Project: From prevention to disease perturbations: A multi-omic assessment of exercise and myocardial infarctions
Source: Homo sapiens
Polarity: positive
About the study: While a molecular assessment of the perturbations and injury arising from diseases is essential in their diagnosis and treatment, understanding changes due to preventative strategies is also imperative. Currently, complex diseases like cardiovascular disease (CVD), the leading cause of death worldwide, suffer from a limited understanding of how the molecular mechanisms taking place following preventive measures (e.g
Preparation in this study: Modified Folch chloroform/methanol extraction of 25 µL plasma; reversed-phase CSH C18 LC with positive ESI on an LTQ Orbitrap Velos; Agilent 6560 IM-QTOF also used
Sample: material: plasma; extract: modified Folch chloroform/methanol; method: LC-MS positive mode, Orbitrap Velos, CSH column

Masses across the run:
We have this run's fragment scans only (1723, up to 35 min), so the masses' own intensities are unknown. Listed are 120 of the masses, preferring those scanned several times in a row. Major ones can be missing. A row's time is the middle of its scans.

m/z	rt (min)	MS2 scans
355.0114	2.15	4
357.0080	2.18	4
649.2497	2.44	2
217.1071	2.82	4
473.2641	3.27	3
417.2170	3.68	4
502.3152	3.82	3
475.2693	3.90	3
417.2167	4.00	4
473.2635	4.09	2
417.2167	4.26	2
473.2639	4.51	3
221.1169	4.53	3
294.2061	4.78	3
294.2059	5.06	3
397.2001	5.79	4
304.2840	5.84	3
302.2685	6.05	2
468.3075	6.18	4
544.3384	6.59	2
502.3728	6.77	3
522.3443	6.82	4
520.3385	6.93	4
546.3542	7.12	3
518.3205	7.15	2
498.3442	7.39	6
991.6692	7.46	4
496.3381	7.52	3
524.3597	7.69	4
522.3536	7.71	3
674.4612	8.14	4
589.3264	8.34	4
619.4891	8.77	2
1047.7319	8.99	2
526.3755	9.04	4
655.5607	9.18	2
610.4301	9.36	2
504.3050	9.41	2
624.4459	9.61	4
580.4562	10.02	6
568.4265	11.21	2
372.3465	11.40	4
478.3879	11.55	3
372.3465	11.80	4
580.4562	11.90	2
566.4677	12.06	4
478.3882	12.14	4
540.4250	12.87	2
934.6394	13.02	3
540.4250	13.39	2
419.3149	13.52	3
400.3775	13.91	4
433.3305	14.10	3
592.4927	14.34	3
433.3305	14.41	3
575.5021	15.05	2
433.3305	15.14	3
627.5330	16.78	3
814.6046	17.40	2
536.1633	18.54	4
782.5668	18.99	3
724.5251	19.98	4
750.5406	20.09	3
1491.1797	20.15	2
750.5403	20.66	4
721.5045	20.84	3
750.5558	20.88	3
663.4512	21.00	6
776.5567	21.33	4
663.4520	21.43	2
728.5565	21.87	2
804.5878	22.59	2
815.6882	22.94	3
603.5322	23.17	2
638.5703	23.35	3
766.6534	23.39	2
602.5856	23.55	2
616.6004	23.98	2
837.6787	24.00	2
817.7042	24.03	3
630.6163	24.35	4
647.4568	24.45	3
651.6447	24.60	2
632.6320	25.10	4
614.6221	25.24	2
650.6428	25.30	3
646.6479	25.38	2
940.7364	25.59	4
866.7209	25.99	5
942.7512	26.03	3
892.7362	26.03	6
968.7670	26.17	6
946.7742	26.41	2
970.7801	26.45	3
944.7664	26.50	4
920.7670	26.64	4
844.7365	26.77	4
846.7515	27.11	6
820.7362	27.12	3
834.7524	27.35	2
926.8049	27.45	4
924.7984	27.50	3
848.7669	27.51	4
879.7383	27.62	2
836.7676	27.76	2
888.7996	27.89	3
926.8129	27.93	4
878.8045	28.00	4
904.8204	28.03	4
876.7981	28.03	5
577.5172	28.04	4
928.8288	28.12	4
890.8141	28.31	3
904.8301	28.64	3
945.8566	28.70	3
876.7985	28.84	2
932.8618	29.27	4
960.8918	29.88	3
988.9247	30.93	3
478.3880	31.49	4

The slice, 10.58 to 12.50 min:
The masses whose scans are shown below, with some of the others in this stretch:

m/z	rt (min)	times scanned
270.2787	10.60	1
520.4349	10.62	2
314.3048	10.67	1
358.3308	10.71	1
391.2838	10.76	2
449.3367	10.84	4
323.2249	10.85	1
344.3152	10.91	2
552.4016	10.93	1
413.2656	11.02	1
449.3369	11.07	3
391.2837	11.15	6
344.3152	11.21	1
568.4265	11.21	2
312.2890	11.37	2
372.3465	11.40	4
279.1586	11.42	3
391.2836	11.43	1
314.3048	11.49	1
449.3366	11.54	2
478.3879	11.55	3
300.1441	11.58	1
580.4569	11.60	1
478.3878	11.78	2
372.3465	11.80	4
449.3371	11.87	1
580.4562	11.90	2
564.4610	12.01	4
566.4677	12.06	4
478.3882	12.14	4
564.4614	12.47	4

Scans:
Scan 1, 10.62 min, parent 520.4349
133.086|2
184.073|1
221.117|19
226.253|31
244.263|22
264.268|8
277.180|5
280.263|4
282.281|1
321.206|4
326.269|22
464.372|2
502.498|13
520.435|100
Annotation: Ranked ion formulas (unconfirmed): C32H58NO4+ 0.89. Assuming C32H58NO4+: peaks explained: 464.372 C28H50NO4+, 326.269 C19H36NO3+, 321.206 C19H29O4+, 280.263 C18H34NO+, 277.180 C17H25O3+, 264.268 C18H34N+, 244.263 C15H34NO+, 226.253 C15H32N+, 221.117 C13H17O3+.

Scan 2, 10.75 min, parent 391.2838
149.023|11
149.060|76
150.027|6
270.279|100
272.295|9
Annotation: Ion formula C24H39O4+; adduct and structure open. A better scan would help confirm this. Some main peaks are unassigned, so the spectrum may be mixed.

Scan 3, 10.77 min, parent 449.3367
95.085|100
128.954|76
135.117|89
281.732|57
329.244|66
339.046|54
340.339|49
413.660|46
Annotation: Tentative composition C26H45N2O4+.

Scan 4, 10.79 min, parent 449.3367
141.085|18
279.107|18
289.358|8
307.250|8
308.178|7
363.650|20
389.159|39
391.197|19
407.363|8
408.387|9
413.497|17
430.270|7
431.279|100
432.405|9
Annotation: Tentative composition C26H45N2O4+. A better scan would help confirm this. Some main peaks are unassigned, so the spectrum may be mixed.

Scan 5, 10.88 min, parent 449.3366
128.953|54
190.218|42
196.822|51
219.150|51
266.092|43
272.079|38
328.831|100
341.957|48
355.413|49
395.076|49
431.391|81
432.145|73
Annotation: Tentative composition C26H45N2O4+. A better scan would help confirm this.

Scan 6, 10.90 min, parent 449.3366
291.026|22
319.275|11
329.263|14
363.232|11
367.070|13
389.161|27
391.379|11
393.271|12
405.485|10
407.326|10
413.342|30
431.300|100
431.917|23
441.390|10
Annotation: Tentative composition C26H45N2O4+. A better scan would help confirm this.

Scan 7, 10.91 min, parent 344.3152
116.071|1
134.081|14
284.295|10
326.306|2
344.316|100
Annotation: Ion formula C20H42NO3+; adduct and structure open. Estimated probability 0.99.
Peak assignments: 116.071: C5H10NO2+; 134.081: C5H12NO3+; 284.295: C18H38NO+ loss of C2H4O2; 326.306: C20H40NO2+ loss of H2O; 344.316: C20H42NO3+ (precursor)

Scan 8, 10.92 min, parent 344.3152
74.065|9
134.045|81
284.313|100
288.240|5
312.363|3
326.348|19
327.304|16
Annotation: Ion formula C20H42NO3+; adduct and structure open. A better scan would help confirm this.

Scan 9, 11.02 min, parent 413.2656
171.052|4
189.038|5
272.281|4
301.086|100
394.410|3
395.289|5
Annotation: Tentative composition C24H38NaO4+. This ion alone may not settle the call.

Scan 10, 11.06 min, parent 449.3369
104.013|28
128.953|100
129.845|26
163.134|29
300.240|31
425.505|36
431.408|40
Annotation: Tentative composition C26H45N2O4+. A better scan would help confirm this.

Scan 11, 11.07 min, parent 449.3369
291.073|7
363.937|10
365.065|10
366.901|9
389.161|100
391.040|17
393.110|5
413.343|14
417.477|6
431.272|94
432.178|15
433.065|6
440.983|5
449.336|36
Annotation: Tentative composition C26H45N2O4+. A better scan would help confirm this. Some main peaks are unassigned, so the spectrum may be mixed.

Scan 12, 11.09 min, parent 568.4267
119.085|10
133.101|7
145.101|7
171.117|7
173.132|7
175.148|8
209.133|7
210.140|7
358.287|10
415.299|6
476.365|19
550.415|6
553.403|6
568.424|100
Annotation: Ranked ion formulas (unconfirmed): C36H59NO2P+ 0.50; C37H59ClNO+ 0.08. The first would be C36H58NO2P as [M+H]+. Assuming C36H59NO2P+: peaks explained: 476.365 C29H51NO2P+, 358.287 C20H41NO2P+.

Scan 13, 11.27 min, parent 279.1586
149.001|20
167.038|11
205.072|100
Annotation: Ion formula C16H23O4+; adduct and structure open. A better scan would help confirm this. Some main peaks are unassigned, so the spectrum may be mixed.

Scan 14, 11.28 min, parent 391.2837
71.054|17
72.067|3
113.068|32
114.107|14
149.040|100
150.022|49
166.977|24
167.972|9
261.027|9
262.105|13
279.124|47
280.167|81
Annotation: Tentative composition C24H39O4+. A better scan would help confirm this. Some main peaks are unassigned, so the spectrum may be mixed.

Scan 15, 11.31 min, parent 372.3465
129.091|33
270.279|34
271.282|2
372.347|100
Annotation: Ion formula C22H46NO3+; adduct and structure open. A better scan would help confirm this. Estimated probability 0.91.
Peak assignments: 129.091: C7H13O2+; 270.279: C17H36NO+; 372.347: C22H46NO3+ (precursor)

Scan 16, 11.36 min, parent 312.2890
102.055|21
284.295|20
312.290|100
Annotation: Tentative composition C19H38NO2+. A better scan would help confirm this. Estimated probability 0.83.
Peak assignments: 102.055: C4H8NO2+; 284.295: C18H38NO+ loss of CO; 312.290: C19H38NO2+ (precursor)

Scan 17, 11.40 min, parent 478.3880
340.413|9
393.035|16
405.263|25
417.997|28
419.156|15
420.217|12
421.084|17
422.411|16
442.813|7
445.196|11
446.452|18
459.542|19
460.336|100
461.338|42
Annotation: Tentative composition C29H52NO4+. A better scan would help confirm this. Some main peaks are unassigned, so the spectrum may be mixed.

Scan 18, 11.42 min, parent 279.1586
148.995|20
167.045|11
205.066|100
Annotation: Tentative composition C16H23O4+. A better scan would help confirm this. Some main peaks are unassigned, so the spectrum may be mixed.

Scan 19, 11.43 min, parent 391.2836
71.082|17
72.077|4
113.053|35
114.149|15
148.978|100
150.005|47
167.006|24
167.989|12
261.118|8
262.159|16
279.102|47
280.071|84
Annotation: Tentative composition C24H39O4+. A better scan would help confirm this. Some main peaks are unassigned, so the spectrum may be mixed.

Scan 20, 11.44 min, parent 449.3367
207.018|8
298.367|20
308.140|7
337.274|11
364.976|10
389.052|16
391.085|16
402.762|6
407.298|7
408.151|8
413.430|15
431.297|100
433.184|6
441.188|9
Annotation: Tentative composition C26H45N2O4+. A better scan would help confirm this. Some main peaks are unassigned, so the spectrum may be mixed.

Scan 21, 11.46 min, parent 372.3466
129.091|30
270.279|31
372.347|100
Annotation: Ion formula C22H46NO3+; adduct and structure open. A better scan would help confirm this. Estimated probability 0.92.
Peak assignments: 129.091: C7H13O2+; 270.279: C17H36NO+; 372.347: C22H46NO3+ (precursor)

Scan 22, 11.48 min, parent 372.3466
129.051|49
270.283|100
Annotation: Ion formula C22H46NO3+; adduct and structure open. A better scan would help confirm this. Some main peaks are unassigned, so the spectrum may be mixed.

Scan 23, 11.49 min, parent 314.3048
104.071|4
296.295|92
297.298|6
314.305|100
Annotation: Likely formula C19H39NO2 ([M+H]+, ion C19H40NO2+). Estimated probability 0.90.
Peak assignments: 296.295: C19H38NO+ loss of H2O; 314.305: C19H40NO2+ (precursor)

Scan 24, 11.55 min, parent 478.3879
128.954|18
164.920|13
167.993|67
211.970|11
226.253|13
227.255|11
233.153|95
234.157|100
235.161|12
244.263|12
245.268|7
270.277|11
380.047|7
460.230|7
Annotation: Tentative composition C29H52NO4+. A better scan would help confirm this.

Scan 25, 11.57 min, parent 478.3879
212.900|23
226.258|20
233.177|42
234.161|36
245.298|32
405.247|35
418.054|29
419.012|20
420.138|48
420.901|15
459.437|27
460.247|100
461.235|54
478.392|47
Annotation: Tentative composition C29H52NO4+. A better scan would help confirm this. Some main peaks are unassigned, so the spectrum may be mixed.

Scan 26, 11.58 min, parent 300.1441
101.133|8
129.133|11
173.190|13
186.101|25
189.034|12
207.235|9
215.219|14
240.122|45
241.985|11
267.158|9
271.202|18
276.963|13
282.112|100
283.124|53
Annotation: Low-mass fragments fit 101.133 C7H17+.

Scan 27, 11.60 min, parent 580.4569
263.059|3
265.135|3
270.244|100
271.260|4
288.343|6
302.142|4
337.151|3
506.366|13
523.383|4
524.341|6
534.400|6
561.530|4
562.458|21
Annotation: Tentative composition C34H62NO6+. A better scan would help confirm this.

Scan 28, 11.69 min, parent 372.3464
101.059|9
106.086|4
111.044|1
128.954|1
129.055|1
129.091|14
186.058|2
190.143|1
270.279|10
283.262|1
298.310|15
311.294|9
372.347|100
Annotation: Tentative composition C22H46NO3+. A better scan would help confirm this. Estimated probability 0.78.
Peak assignments: 101.059: C5H9O2+; 106.086: C4H12NO2+; 111.044: C6H7O2+; 129.055: C6H9O3+; 129.091: C7H13O2+; 270.279: C17H36NO+; 298.310: C19H40NO+ loss of C3H6O2; 311.294: C20H39O2+ loss of C2H7NO; 372.347: C22H46NO3+ (precursor)

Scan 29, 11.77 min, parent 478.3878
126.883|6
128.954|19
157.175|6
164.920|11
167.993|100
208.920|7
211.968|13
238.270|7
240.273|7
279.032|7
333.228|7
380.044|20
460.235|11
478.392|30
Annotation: Ion formula C29H52NO4+; adduct and structure open. A better scan would help confirm this.

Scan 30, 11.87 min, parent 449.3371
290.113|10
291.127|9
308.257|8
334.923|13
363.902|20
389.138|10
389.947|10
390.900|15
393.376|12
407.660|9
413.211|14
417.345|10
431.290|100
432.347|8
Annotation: Tentative composition C26H45N2O4+. A better scan would help confirm this. Some main peaks are unassigned, so the spectrum may be mixed.

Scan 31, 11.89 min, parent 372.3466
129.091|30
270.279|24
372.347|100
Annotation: Tentative composition C22H46NO3+. A better scan would help confirm this. Estimated probability 0.78.
Peak assignments: 129.091: C7H13O2+; 270.279: C17H36NO+; 372.347: C22H46NO3+ (precursor)

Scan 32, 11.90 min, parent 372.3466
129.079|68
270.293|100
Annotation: Tentative composition C22H46NO3+. A better scan would help confirm this.

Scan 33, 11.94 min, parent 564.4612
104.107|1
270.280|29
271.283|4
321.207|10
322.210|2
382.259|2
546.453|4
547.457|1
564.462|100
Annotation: Level 4: C34H61NO5 | [M+H]+.
Peak assignments: 270.280: C17H36NO+; 321.207: C19H29O4+; 382.259: C21H36NO5+; 546.453: C34H60NO4+ loss of H2O; 564.462: C34H62NO5+ (precursor)

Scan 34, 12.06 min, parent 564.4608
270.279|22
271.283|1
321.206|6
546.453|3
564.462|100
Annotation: Formula only (level 4): C34H61NO5, [M+H]+.
Peak assignments: 270.279: C17H36NO+; 321.206: C19H29O4+; 546.453: C34H60NO4+ loss of H2O; 564.462: C34H62NO5+ (precursor)

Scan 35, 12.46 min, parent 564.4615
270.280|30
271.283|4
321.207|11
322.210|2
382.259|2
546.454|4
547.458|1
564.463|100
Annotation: Best formula C34H61NO5 as [M+H]+; not identified further.
Peak assignments: 270.280: C17H36NO+; 321.207: C19H29O4+; 382.259: C21H36NO5+; 564.463: C34H62NO5+ (precursor)

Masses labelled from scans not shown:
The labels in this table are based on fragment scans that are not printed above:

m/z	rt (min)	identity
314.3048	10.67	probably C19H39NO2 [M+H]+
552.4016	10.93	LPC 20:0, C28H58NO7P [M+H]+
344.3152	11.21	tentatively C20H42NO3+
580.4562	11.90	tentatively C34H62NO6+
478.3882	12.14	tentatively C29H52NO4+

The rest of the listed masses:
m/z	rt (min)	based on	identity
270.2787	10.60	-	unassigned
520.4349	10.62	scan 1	unassigned
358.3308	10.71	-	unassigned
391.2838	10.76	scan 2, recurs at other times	probably C24H39O4+ (the spectrum may be mixed) (perhaps background, or a peak's tail)
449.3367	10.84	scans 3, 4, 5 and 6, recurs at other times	tentatively C26H45N2O4+ (perhaps background, or a peak's tail)
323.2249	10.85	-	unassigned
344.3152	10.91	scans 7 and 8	C20H42NO3+
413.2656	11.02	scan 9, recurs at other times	tentatively C24H38NaO4+ (perhaps background, or a peak's tail)
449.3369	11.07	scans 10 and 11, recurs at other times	tentatively C26H45N2O4+ (perhaps background, or a peak's tail)
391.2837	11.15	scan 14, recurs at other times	tentatively C24H39O4+ (the spectrum may be mixed) (perhaps background, or a peak's tail)
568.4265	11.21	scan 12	unassigned
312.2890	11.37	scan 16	tentatively C19H38NO2+
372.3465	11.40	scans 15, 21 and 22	probably C22H46NO3+
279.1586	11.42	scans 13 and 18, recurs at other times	probably C16H23O4+ (the spectrum may be mixed) (perhaps background, or a peak's tail)
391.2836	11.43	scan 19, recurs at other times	tentatively C24H39O4+ (the spectrum may be mixed) (perhaps background, or a peak's tail)
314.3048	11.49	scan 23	probably C19H39NO2 [M+H]+
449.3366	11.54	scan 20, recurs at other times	tentatively C26H45N2O4+ (the spectrum may be mixed) (perhaps background, or a peak's tail)
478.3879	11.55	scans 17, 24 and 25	tentatively C29H52NO4+ (the spectrum may be mixed)
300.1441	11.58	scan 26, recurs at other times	unassigned (perhaps background, or a peak's tail)
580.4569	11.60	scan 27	tentatively C34H62NO6+
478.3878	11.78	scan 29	probably C29H52NO4+
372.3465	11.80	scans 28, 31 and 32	tentatively C22H46NO3+
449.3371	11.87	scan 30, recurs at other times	tentatively C26H45N2O4+ (the spectrum may be mixed) (perhaps background, or a peak's tail)
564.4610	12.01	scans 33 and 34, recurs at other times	probably C34H61NO5 [M+H]+ (perhaps background, or a peak's tail)
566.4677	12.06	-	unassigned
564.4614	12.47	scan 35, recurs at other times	probably C34H61NO5 [M+H]+ (perhaps background, or a peak's tail)